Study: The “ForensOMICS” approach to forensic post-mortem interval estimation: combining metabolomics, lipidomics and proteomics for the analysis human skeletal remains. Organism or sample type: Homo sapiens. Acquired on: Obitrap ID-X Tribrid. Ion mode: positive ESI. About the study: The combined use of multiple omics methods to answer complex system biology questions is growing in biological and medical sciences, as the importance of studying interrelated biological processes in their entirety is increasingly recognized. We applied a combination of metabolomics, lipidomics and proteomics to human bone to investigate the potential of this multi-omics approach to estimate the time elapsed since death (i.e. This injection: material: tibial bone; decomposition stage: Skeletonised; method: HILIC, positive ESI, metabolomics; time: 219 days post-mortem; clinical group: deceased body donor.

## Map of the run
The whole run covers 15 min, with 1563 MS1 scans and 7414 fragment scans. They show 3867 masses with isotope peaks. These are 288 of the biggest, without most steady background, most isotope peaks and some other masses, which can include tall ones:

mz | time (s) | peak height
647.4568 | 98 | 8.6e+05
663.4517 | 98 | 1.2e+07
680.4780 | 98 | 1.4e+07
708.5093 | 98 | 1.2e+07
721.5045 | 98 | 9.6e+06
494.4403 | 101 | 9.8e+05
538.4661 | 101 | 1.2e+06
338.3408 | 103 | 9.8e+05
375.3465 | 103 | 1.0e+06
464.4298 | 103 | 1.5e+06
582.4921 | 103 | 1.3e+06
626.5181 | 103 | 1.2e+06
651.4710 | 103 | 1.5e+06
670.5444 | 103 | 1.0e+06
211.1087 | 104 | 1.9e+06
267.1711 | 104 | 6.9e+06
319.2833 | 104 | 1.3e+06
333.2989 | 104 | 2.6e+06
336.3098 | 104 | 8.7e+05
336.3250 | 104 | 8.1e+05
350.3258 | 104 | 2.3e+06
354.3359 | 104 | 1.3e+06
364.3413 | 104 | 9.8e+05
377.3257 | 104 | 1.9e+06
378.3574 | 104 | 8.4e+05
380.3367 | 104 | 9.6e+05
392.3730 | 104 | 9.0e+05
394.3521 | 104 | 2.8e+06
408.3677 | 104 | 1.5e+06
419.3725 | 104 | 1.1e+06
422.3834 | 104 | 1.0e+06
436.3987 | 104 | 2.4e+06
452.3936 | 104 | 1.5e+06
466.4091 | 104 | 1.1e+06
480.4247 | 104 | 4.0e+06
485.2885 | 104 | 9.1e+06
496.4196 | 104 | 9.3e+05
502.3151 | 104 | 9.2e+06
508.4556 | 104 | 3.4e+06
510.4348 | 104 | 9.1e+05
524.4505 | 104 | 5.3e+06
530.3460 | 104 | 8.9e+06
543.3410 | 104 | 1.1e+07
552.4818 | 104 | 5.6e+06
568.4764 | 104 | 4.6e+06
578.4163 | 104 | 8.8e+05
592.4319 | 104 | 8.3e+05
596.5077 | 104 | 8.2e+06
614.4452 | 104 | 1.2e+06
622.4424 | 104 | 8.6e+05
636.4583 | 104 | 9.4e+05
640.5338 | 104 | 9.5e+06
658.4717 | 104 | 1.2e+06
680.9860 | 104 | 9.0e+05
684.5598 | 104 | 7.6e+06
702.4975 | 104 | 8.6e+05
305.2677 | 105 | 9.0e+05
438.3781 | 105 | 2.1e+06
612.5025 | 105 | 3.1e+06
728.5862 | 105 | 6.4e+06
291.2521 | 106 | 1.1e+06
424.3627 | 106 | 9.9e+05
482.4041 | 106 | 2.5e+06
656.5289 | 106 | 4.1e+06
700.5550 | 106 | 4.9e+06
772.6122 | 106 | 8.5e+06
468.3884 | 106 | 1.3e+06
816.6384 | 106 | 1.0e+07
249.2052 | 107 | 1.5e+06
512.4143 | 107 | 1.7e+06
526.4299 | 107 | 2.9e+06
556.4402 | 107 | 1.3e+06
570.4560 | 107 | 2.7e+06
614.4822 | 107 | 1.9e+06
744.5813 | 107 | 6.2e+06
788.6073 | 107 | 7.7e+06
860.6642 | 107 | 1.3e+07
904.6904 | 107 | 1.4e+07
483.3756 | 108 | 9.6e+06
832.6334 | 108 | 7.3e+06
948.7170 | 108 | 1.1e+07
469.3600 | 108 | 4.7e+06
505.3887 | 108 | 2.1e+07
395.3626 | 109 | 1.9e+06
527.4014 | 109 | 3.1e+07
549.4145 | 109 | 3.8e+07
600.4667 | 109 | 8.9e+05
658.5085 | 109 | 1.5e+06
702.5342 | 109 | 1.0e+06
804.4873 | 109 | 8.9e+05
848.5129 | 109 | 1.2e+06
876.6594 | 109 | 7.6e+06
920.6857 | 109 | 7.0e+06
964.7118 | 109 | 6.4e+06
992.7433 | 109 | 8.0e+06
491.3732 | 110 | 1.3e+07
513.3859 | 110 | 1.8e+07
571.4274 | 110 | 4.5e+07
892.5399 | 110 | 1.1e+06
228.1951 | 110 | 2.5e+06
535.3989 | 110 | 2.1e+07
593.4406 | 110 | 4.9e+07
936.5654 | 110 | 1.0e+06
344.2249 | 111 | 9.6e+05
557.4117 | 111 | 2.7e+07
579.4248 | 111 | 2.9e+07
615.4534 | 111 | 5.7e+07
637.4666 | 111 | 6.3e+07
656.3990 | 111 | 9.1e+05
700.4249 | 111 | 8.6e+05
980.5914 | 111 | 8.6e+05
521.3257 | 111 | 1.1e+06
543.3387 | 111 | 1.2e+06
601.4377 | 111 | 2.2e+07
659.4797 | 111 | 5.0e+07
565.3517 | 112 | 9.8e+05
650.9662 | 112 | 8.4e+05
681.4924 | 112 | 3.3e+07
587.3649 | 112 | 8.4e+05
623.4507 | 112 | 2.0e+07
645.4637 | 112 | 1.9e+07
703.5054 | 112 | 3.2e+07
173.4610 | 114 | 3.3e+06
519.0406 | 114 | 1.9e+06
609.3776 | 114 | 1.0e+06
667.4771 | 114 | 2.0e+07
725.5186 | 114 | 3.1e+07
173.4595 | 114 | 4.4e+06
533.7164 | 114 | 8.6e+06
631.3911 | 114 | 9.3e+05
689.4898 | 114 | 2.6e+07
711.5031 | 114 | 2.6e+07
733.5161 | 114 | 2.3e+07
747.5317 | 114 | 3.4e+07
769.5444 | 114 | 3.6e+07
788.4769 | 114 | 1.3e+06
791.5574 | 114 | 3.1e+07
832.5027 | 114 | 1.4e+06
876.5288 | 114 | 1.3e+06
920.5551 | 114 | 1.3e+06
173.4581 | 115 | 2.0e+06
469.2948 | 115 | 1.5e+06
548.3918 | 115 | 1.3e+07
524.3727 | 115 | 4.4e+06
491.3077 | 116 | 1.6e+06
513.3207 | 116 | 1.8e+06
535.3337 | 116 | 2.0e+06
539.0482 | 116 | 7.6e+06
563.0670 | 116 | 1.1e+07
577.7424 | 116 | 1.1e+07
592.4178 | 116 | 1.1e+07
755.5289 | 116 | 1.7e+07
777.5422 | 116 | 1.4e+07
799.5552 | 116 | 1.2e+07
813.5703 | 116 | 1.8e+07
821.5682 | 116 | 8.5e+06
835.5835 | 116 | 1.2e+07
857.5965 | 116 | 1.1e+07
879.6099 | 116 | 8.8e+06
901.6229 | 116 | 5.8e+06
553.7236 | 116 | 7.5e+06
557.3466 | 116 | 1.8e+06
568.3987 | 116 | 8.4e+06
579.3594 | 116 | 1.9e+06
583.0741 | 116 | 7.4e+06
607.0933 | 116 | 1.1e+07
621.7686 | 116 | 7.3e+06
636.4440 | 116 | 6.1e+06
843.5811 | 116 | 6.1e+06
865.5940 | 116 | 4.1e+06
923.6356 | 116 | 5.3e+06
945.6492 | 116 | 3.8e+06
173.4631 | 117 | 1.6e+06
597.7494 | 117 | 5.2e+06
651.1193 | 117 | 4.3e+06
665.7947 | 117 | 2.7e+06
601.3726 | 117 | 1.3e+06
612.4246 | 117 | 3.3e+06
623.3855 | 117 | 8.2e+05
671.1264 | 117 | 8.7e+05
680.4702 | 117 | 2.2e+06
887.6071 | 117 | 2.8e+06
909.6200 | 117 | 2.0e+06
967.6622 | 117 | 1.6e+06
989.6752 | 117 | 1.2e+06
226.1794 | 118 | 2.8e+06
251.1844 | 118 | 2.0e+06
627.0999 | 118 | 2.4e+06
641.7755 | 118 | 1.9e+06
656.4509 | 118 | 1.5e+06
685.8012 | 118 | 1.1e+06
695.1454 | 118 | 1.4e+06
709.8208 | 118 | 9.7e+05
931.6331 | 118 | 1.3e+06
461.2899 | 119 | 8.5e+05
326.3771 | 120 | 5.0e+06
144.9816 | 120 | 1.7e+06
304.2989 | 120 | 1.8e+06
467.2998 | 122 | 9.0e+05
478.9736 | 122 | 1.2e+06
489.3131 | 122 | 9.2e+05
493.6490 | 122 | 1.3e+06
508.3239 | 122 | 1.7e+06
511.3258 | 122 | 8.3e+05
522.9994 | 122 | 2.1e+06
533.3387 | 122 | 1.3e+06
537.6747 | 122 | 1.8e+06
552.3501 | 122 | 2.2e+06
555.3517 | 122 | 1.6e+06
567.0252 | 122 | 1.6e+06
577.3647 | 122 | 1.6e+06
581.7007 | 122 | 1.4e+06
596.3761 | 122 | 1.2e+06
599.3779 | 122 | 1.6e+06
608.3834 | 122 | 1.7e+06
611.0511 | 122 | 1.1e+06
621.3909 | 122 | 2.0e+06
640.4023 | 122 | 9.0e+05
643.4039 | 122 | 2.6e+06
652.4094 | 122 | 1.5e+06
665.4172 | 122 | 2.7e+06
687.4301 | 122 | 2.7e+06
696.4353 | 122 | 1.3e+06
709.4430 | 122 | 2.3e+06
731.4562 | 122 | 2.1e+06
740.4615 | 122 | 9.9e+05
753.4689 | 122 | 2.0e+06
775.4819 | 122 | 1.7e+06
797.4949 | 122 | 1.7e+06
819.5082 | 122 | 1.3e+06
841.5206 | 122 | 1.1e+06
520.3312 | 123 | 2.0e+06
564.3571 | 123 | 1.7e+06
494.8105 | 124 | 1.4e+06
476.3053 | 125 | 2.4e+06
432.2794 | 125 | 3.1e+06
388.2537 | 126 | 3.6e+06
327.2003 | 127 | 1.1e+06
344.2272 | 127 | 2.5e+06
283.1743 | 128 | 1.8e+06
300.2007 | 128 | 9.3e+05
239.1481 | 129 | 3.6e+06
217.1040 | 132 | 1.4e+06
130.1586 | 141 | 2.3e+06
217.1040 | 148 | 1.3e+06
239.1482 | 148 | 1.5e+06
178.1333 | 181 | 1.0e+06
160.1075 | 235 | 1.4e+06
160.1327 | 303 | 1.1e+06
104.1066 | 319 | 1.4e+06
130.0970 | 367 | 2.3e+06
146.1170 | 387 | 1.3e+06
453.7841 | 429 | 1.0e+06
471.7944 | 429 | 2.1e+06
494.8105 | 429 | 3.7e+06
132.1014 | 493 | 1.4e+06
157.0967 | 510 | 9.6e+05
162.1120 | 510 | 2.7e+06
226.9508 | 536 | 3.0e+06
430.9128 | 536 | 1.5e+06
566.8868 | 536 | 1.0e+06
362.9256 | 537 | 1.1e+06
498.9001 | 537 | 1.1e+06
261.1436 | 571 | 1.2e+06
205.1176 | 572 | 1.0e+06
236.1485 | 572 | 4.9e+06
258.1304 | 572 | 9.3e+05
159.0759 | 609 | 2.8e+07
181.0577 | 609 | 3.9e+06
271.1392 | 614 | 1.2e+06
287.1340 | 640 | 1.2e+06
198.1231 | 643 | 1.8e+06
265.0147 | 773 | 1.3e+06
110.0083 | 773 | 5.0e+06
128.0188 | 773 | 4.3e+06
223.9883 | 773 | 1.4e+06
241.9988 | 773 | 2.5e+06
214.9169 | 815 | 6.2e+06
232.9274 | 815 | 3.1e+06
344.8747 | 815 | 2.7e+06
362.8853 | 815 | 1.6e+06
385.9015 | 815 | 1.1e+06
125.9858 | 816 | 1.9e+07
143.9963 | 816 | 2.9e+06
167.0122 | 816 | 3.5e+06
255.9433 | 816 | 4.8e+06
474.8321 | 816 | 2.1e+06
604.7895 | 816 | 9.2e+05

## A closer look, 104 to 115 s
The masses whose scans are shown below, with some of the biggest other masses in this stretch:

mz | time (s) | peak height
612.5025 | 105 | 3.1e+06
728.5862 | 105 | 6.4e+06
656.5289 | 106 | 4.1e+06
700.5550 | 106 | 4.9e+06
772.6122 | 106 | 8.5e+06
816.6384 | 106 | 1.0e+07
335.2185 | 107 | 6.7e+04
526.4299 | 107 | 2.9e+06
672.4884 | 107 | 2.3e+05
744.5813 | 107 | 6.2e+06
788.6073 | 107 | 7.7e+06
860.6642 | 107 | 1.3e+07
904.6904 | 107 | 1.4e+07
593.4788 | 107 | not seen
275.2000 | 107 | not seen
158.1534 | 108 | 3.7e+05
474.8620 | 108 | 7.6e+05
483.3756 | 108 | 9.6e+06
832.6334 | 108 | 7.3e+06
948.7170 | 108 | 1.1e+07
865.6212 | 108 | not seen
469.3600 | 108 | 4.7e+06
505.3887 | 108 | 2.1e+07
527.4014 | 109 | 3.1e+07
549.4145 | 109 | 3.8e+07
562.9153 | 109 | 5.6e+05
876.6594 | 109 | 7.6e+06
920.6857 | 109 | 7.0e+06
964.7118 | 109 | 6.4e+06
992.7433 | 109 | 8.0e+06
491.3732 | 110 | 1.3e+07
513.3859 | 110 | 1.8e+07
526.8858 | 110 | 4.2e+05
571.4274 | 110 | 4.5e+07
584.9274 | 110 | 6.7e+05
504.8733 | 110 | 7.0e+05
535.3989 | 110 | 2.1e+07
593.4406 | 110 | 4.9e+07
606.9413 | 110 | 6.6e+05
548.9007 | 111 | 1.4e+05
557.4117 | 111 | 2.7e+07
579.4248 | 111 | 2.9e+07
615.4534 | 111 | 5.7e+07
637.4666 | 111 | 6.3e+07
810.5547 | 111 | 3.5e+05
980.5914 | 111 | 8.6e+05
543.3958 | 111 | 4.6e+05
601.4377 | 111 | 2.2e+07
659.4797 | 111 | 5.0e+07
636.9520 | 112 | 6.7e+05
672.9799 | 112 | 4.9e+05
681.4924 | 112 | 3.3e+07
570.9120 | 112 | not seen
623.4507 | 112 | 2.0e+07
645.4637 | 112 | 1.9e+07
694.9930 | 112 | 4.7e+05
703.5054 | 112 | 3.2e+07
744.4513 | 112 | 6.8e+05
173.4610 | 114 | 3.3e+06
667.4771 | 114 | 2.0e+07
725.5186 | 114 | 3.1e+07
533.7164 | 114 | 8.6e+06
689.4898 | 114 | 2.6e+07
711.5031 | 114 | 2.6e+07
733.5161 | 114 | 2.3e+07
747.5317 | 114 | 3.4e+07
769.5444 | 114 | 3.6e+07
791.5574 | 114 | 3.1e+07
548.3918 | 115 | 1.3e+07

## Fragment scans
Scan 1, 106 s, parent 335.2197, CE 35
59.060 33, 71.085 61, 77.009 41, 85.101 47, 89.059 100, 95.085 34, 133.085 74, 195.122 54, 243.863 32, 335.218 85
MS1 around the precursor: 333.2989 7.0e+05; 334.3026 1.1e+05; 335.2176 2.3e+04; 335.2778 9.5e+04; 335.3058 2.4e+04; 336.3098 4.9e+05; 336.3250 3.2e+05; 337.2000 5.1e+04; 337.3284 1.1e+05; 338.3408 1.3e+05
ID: Composition C20H31O4+; not identified further. This scan alone may not settle the call. The spectrum may be mixed.
Annotated peaks: 335.218: C20H31O4+ (precursor) | 95.085: C7H11+ | 85.101: C6H13+ | 71.085: C5H11+

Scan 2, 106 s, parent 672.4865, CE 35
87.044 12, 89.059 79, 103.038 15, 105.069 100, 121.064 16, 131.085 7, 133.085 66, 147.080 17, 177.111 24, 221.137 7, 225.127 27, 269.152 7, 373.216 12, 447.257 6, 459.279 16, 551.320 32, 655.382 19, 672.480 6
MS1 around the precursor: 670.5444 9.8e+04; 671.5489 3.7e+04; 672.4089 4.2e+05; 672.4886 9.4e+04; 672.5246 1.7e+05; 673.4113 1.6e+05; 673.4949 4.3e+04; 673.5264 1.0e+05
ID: Ion C33H70NO12+, likely [M+NH4]+ of C33H66O12; structure open. This scan alone may not settle the call. The spectrum may be mixed.
Chance of each structure for C33H66O12 [M+NH4]+: CCCCCCCCCCCCOCCOCCOCCOCCOCCOCCOCCOCCOCCOCCC(=O)O 13% | CCCCCCCCCCCCOCCOCCOCCOCCOCCOCCOCCOCCOCCOCC(=O)OC 8% | CCCCCCCCCCCOCCOCCOCCOCCOCCOCCOCCOCCOCCOCCC(=O)OC (in silico) 6% | not listed 73%
Annotated peaks: 672.480: C33H70NO12+ (precursor) | 269.152: C18H21O2+ | 225.127: C16H17O+ | 221.137: C10H21O5+ | 177.111: C8H17O4+ | 147.080: C10H11O+ | 133.085: C6H13O3+ | 131.085: C10H11+ | 121.064: C8H9O+ | 105.069: C8H9+ | 103.038: C4H7O3+ | 89.059: C4H9O2+ | 87.044: C4H7O2+

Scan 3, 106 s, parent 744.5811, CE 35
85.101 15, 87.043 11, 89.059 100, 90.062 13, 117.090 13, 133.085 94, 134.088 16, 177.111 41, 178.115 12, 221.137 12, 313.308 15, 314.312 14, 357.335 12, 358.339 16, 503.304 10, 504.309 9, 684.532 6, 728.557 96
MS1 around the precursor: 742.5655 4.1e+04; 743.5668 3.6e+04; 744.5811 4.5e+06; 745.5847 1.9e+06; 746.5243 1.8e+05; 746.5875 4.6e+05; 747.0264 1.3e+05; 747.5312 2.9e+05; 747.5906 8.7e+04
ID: [M+NH4]+ of C38H78O12; a weak lead is CCCCCCCCCCCCCCCCOCCOCCOCCOCCOCCOCCOCCOCCOCCOCCOCCO or something close to it. Class: Organooxygen compounds.
Chance of each structure for C38H78O12 [M+NH4]+: CCCCCCCCCCCCCCCCOCCOCCOCCOCCOCCOCCOCCOCCOCCOCCOCCO 30% | not listed 70%
Annotated peaks: 503.304: C22H47O12+ | 357.335: C22H45O3+ | 313.308: C20H41O2+ | 221.137: C10H21O5+ | 177.111: C8H17O4+ | 133.085: C6H13O3+ | 117.090: C6H13O2+ | 89.059: C4H9O2+ | 87.043: C4H7O2+ | 85.101: C6H13+

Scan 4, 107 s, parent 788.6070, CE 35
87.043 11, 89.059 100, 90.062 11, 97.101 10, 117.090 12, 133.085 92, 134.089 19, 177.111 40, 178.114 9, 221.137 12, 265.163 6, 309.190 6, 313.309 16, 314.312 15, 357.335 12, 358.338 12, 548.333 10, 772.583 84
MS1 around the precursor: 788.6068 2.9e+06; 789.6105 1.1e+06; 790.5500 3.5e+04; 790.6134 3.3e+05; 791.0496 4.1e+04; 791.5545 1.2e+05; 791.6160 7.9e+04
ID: [M+NH4]+ of C40H82O13; a weak lead is CCCCCCCCCCCCCCCCOCCOCCOCCOCCOCCOCCOCCOCCOCCOCCOCCOCCO or something close to it. Class: Organooxygen compounds.
Chance of each structure for C40H82O13 [M+NH4]+: CCCCCCCCCCCCCCCCOCCOCCOCCOCCOCCOCCOCCOCCOCCOCCOCCOCCO 33% | CCCCCCCCC(CCCCCC)COCCOCCOCCOCCOCCOCCOCCOCCOCCOCCOCCOCCO 5% | CCCCCCCCCCCCC(CC)COCCOCCOCCOCCOCCOCCOCCOCCOCCOCCOCCOCCO 4% | not listed 58%
Annotated peaks: 357.335: C22H45O3+ | 313.309: C20H41O2+ | 309.190: C14H29O7+ | 265.163: C12H25O6+ | 221.137: C10H21O5+ | 177.111: C8H17O4+ | 133.085: C6H13O3+ | 117.090: C6H13O2+ | 97.101: C7H13+ | 89.059: C4H9O2+ | 87.043: C4H7O2+

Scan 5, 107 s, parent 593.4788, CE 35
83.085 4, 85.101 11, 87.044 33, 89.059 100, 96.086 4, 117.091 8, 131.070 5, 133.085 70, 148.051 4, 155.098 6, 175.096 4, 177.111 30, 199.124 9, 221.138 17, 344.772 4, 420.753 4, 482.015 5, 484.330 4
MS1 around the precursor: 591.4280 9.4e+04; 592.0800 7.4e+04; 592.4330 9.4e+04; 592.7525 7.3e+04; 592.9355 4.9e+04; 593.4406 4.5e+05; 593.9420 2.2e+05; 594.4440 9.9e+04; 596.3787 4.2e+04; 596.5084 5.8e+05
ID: No annotation.

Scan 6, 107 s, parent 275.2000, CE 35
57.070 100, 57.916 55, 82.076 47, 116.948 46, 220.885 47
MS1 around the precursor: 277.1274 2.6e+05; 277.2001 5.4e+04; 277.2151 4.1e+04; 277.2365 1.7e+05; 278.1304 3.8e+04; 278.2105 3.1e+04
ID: Composition C18H27O2+; not identified further. This scan alone may not settle the call. Some main peaks are unassigned, so the spectrum may be mixed.

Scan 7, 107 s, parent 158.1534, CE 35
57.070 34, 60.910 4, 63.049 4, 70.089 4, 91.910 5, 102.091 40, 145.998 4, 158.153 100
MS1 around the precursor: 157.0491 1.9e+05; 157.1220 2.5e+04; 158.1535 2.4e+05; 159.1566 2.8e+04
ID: Ion C9H20NO+, likely [M+H]+ of C9H19NO; structure open.
Chance of each structure for C9H19NO [M+H]+: N,N-dibutylformamide, CCCCN(C=O)CCCC 27% | not listed 73%
Annotated peaks: 158.153: C9H20NO+ (precursor) | 102.091: C5H12NO+ loss of C4H8 | 57.070: C4H9+ loss of C5H11NO

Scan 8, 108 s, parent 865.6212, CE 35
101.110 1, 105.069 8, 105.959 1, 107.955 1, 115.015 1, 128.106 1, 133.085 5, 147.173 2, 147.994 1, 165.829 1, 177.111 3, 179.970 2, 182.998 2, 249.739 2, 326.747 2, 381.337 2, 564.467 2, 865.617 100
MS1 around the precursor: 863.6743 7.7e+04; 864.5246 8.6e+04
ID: Not annotated.

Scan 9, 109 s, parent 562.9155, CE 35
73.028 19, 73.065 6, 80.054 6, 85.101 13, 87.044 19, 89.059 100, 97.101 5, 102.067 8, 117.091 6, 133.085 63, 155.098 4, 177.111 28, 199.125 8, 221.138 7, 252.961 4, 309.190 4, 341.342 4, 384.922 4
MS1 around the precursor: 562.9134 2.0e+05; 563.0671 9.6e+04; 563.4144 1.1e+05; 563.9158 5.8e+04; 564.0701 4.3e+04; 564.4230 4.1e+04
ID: Reads as multiply charged ion. This ion alone may not settle the call. The spectrum may be mixed.

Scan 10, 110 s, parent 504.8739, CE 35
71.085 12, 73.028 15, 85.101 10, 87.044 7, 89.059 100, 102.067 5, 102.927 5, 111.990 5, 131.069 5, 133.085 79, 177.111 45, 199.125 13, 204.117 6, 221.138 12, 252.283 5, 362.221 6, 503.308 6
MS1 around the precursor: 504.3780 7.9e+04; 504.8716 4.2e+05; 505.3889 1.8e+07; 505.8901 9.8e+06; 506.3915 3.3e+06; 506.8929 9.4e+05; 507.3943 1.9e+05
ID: Unassigned. The spectrum may be mixed.

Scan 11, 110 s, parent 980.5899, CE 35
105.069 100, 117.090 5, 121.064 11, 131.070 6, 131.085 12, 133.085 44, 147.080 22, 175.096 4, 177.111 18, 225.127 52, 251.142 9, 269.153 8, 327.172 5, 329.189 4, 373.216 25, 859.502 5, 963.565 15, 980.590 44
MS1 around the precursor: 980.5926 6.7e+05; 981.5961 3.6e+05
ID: Tentative composition C47H91KNO17+. This ion alone may not settle the call.
Annotated peaks: 980.590: C47H91KNO17+ (precursor) | 373.216: C24H32KN+• | 329.189: C24H25O+ | 327.172: C24H23O+ | 269.153: C18H21O2+ | 251.142: C18H19O+ | 225.127: C16H17O+ | 177.111: C8H17O4+ | 175.096: C8H15O4+ | 147.080: C10H11O+ | 133.085: C6H13O3+ | 131.085: C10H11+ | 131.070: C6H11O3+ | 121.064: C8H9O+ | 117.090: C6H13O2+ | 105.069: C8H9+

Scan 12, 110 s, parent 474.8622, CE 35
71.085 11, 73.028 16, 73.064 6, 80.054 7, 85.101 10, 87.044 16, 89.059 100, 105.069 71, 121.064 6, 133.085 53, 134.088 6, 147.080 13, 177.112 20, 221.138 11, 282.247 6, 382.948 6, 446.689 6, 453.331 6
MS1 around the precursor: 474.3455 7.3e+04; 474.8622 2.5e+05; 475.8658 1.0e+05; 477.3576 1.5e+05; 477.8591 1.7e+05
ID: Reads as multiply charged ion. This ion alone may not settle the call.

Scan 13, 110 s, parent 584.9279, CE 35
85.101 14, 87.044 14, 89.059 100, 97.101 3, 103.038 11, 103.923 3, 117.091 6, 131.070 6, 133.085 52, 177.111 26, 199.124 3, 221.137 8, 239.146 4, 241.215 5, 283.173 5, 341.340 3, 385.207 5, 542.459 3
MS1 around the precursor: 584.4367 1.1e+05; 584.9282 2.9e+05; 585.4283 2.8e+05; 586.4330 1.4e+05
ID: Unknown. The spectrum may be mixed.

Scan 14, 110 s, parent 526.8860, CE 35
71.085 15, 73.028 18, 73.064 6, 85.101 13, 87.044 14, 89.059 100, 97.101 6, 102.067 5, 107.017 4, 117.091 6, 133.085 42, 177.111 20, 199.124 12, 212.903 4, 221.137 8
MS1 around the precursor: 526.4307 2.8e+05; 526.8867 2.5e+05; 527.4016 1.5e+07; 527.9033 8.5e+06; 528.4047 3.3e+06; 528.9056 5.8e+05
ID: No confident match or formula. The spectrum may be mixed.

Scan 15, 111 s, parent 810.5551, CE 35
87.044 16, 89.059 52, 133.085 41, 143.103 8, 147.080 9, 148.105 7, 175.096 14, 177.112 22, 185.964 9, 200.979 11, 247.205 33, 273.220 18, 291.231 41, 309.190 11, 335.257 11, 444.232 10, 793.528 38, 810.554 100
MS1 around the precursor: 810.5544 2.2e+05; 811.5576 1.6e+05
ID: Tentatively CCCCCCCCCc1ccc(OCCOCCOCCOCCOCCOCCOCCOCCOCCOCCOCCOCCOCCO)cc1 (C41H76O14, [M+NH4]+).
Annotated peaks: 810.554: C41H80NO14+ (precursor) | 793.528: C41H77O14+ loss of NH3 | 444.232: C22H36O9+• | 335.257: C21H35O3+ | 309.190: C14H29O7+ | 291.231: C19H31O2+ | 273.220: C19H29O+ | 247.205: C17H27O+ | 177.112: C8H17O4+ | 175.096: C8H15O4+ | 147.080: C10H11O+ | 133.085: C6H13O3+ | 89.059: C4H9O2+ | 87.044: C4H7O2+

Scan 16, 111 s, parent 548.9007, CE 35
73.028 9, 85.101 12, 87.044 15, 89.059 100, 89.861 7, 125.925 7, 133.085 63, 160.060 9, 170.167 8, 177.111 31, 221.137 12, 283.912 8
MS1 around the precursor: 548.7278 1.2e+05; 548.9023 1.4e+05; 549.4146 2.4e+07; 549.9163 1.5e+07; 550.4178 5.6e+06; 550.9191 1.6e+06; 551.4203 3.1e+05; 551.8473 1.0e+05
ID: Unknown. The spectrum may be mixed.

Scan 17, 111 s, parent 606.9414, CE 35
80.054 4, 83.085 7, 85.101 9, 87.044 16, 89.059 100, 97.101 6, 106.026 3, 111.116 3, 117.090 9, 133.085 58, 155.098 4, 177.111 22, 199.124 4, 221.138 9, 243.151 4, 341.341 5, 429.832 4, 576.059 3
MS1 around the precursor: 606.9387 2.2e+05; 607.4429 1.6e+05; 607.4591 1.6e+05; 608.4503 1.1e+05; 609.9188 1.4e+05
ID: Reads as multiply charged ion. This ion alone may not settle the call. The spectrum may be mixed.

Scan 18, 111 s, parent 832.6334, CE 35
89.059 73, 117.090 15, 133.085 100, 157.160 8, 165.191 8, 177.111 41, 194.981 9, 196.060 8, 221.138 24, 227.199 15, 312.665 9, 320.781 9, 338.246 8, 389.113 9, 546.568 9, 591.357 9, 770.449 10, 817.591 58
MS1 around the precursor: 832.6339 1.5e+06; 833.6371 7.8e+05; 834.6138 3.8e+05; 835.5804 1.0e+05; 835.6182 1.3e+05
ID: Unknown.

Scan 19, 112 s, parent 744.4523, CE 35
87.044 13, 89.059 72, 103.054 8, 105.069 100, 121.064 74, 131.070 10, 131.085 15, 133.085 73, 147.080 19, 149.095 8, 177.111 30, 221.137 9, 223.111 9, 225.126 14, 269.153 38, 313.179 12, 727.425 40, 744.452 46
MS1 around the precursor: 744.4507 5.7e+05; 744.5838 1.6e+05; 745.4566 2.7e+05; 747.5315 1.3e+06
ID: Ion C38H66NO13+, likely [M+NH4]+ of C38H62O13; structure open.
Annotated peaks: 744.452: C38H66NO13+ (precursor) | 313.179: C20H25O3+ | 269.153: C18H21O2+ | 225.126: C16H17O+ | 223.111: C16H15O+ | 221.137: C10H21O5+ | 177.111: C8H17O4+ | 149.095: C10H13O+ | 147.080: C10H11O+ | 133.085: C6H13O3+ | 131.085: C10H11+ | 131.070: C6H11O3+ | 121.064: C8H9O+ | 105.069: C8H9+ | 103.054: C8H7+ | 89.059: C4H9O2+ | 87.044: C4H7O2+

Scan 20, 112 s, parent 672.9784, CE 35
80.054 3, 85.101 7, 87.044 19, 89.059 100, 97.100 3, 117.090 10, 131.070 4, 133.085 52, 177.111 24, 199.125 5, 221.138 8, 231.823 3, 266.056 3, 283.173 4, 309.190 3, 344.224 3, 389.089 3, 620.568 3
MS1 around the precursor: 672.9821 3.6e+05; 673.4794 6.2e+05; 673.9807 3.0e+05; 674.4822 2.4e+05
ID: No annotation. The spectrum may be mixed.

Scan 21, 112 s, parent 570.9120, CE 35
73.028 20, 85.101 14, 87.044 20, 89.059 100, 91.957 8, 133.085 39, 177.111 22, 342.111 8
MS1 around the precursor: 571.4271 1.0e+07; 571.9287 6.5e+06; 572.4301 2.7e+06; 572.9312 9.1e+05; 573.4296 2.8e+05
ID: Ranked ion formulas (unconfirmed): C10H14KO21P2+, score 0.12.

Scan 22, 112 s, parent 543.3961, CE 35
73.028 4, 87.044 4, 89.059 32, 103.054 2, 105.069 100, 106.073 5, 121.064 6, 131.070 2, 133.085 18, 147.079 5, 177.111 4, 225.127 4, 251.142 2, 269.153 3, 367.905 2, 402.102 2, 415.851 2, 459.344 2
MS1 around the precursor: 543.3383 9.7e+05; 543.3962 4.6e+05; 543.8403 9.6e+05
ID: Unassigned. The spectrum may be mixed.

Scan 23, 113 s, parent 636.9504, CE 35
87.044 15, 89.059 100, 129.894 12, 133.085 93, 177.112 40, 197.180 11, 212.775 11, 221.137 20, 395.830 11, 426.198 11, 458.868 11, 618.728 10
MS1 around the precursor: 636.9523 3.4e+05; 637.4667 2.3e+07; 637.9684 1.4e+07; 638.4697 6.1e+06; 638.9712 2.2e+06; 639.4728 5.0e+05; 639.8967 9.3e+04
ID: No annotation. The spectrum may be mixed.

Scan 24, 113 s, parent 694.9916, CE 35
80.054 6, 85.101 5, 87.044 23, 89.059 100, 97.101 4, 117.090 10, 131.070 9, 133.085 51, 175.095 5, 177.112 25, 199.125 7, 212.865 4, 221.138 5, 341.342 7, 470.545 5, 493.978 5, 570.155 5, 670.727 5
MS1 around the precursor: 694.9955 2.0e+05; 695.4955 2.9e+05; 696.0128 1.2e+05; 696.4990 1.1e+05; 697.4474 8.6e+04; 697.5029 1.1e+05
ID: Unassigned. The spectrum may be mixed.

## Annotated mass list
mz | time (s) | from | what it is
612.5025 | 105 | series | probably a PEG-type polymer or detergent, in a series with steps of C2H4O
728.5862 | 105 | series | probably a PEG-type polymer or detergent, in a series with steps of C2H4O
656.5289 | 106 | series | probably a PEG-type polymer or detergent, in a series with steps of C2H4O
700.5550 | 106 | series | probably a PEG-type polymer or detergent, in a series with steps of C2H4O
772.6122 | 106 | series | probably a PEG-type polymer or detergent, in a series with steps of C2H4O
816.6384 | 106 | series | probably a PEG-type polymer or detergent, in a series with steps of C2H4O
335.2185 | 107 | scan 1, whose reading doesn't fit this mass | unassigned
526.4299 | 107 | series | probably a PEG-type polymer or detergent, in a series with steps of C2H4O
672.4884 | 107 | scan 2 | probably C33H66O12 [M+NH4]+ (the spectrum may be mixed), in a PEG-type series, so probably a contaminant
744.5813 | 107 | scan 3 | tentatively CCCCCCCCCCCCCCCCOCCOCCOCCOCCOCCOCCOCCOCCOCCOCCOCCO or an isomer, C38H78O12 [M+NH4]+, usually a lab contaminant
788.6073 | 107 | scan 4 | tentatively CCCCCCCCCCCCCCCCOCCOCCOCCOCCOCCOCCOCCOCCOCCOCCOCCOCCO or an isomer, C40H82O13 [M+NH4]+, usually a lab contaminant
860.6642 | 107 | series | probably a PEG-type polymer or detergent, in a series with steps of C2H4O
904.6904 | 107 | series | probably a PEG-type polymer or detergent, in a series with steps of C2H4O
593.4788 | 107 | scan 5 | unassigned
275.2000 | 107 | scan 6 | probably C18H27O2+ (the spectrum may be mixed) (not in the survey scan, so doubtful)
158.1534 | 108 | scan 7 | probably C9H19NO [M+H]+
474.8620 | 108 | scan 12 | probably a multiply charged ion, in a PEG-type series, so probably a contaminant
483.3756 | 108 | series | probably a PEG-type polymer or detergent, in a series with steps of C2H4O
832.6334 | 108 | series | probably a PEG-type polymer or detergent, in a series with steps of C2H4O
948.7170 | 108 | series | probably a PEG-type polymer or detergent, in a series with steps of C2H4O
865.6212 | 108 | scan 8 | unassigned
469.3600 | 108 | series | probably a PEG-type polymer or detergent, in a series with steps of C2H4O
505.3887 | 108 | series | probably a PEG-type polymer or detergent, in a series with steps of C2H4O
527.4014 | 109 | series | probably a PEG-type polymer or detergent, in a series with steps of C2H4O
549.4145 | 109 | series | probably a PEG-type polymer or detergent, in a series with steps of C2H4O
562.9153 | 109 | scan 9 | probably a multiply charged ion, in a PEG-type series, so probably a contaminant
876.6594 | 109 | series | probably a PEG-type polymer or detergent, in a series with steps of C2H4O
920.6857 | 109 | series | probably a PEG-type polymer or detergent, in a series with steps of C2H4O
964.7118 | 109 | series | probably a PEG-type polymer or detergent, in a series with steps of C2H4O
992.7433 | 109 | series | probably a PEG-type polymer or detergent, in a series with steps of C2H4O
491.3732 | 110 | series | probably a PEG-type polymer or detergent, in a series with steps of C2H4O
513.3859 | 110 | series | probably a PEG-type polymer or detergent, in a series with steps of C2H4O
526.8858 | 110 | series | probably a PEG-type polymer or detergent, in a series with steps of C2H4O
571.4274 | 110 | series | probably a PEG-type polymer or detergent, in a series with steps of C2H4O
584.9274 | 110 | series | probably a PEG-type polymer or detergent, in a series with steps of C2H4O
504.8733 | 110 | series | probably a PEG-type polymer or detergent, in a series with steps of C2H4O
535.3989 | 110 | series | probably a PEG-type polymer or detergent, in a series with steps of C2H4O
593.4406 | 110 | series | probably a PEG-type polymer or detergent, in a series with steps of C2H4O
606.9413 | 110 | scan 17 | probably a multiply charged ion, in a PEG-type series, so probably a contaminant
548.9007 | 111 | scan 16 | unassigned
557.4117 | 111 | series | probably a PEG-type polymer or detergent, in a series with steps of C2H4O
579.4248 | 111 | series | probably a PEG-type polymer or detergent, in a series with steps of C2H4O
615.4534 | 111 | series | probably a PEG-type polymer or detergent, in a series with steps of C2H4O
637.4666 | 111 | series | probably a PEG-type polymer or detergent, in a series with steps of C2H4O
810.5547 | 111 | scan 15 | tentatively CCCCCCCCCc1ccc(OCCOCCOCCOCCOCCOCCOCCOCCOCCOCCOCCOCCOCCO)cc1, C41H76O14 [M+NH4]+, usually a lab contaminant
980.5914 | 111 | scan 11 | tentatively C47H91KNO17+, in a PEG-type series, so probably a contaminant
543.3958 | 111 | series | probably a PEG-type polymer or detergent, in a series with steps of C2H4O
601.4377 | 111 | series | probably a PEG-type polymer or detergent, in a series with steps of C2H4O
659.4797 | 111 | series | probably a PEG-type polymer or detergent, in a series with steps of C2H4O
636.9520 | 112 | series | probably a PEG-type polymer or detergent, in a series with steps of C2H4O
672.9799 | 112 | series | probably a PEG-type polymer or detergent, in a series with steps of C2H4O
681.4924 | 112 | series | probably a PEG-type polymer or detergent, in a series with steps of C2H4O
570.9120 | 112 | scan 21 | unassigned
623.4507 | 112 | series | probably a PEG-type polymer or detergent, in a series with steps of C2H4O
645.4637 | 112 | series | probably a PEG-type polymer or detergent, in a series with steps of C2H4O
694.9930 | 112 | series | probably a PEG-type polymer or detergent, in a series with steps of C2H4O
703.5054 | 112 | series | probably a PEG-type polymer or detergent, in a series with steps of C2H4O
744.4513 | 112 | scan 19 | probably C38H62O13 [M+NH4]+, in a PEG-type series, so probably a contaminant
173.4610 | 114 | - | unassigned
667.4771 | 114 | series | probably a PEG-type polymer or detergent, in a series with steps of C2H4O
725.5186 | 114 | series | probably a PEG-type polymer or detergent, in a series with steps of C2H4O
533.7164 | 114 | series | probably a PEG-type polymer or detergent, in a series with steps of C2H4O
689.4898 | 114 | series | probably a PEG-type polymer or detergent, in a series with steps of C2H4O
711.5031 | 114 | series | probably a PEG-type polymer or detergent, in a series with steps of C2H4O
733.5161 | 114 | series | probably a PEG-type polymer or detergent, in a series with steps of C2H4O
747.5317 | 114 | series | probably a PEG-type polymer or detergent, in a series with steps of C2H4O
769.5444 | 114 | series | probably a PEG-type polymer or detergent, in a series with steps of C2H4O
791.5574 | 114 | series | probably a PEG-type polymer or detergent, in a series with steps of C2H4O
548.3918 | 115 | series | probably a PEG-type polymer or detergent, in a series with steps of C2H4O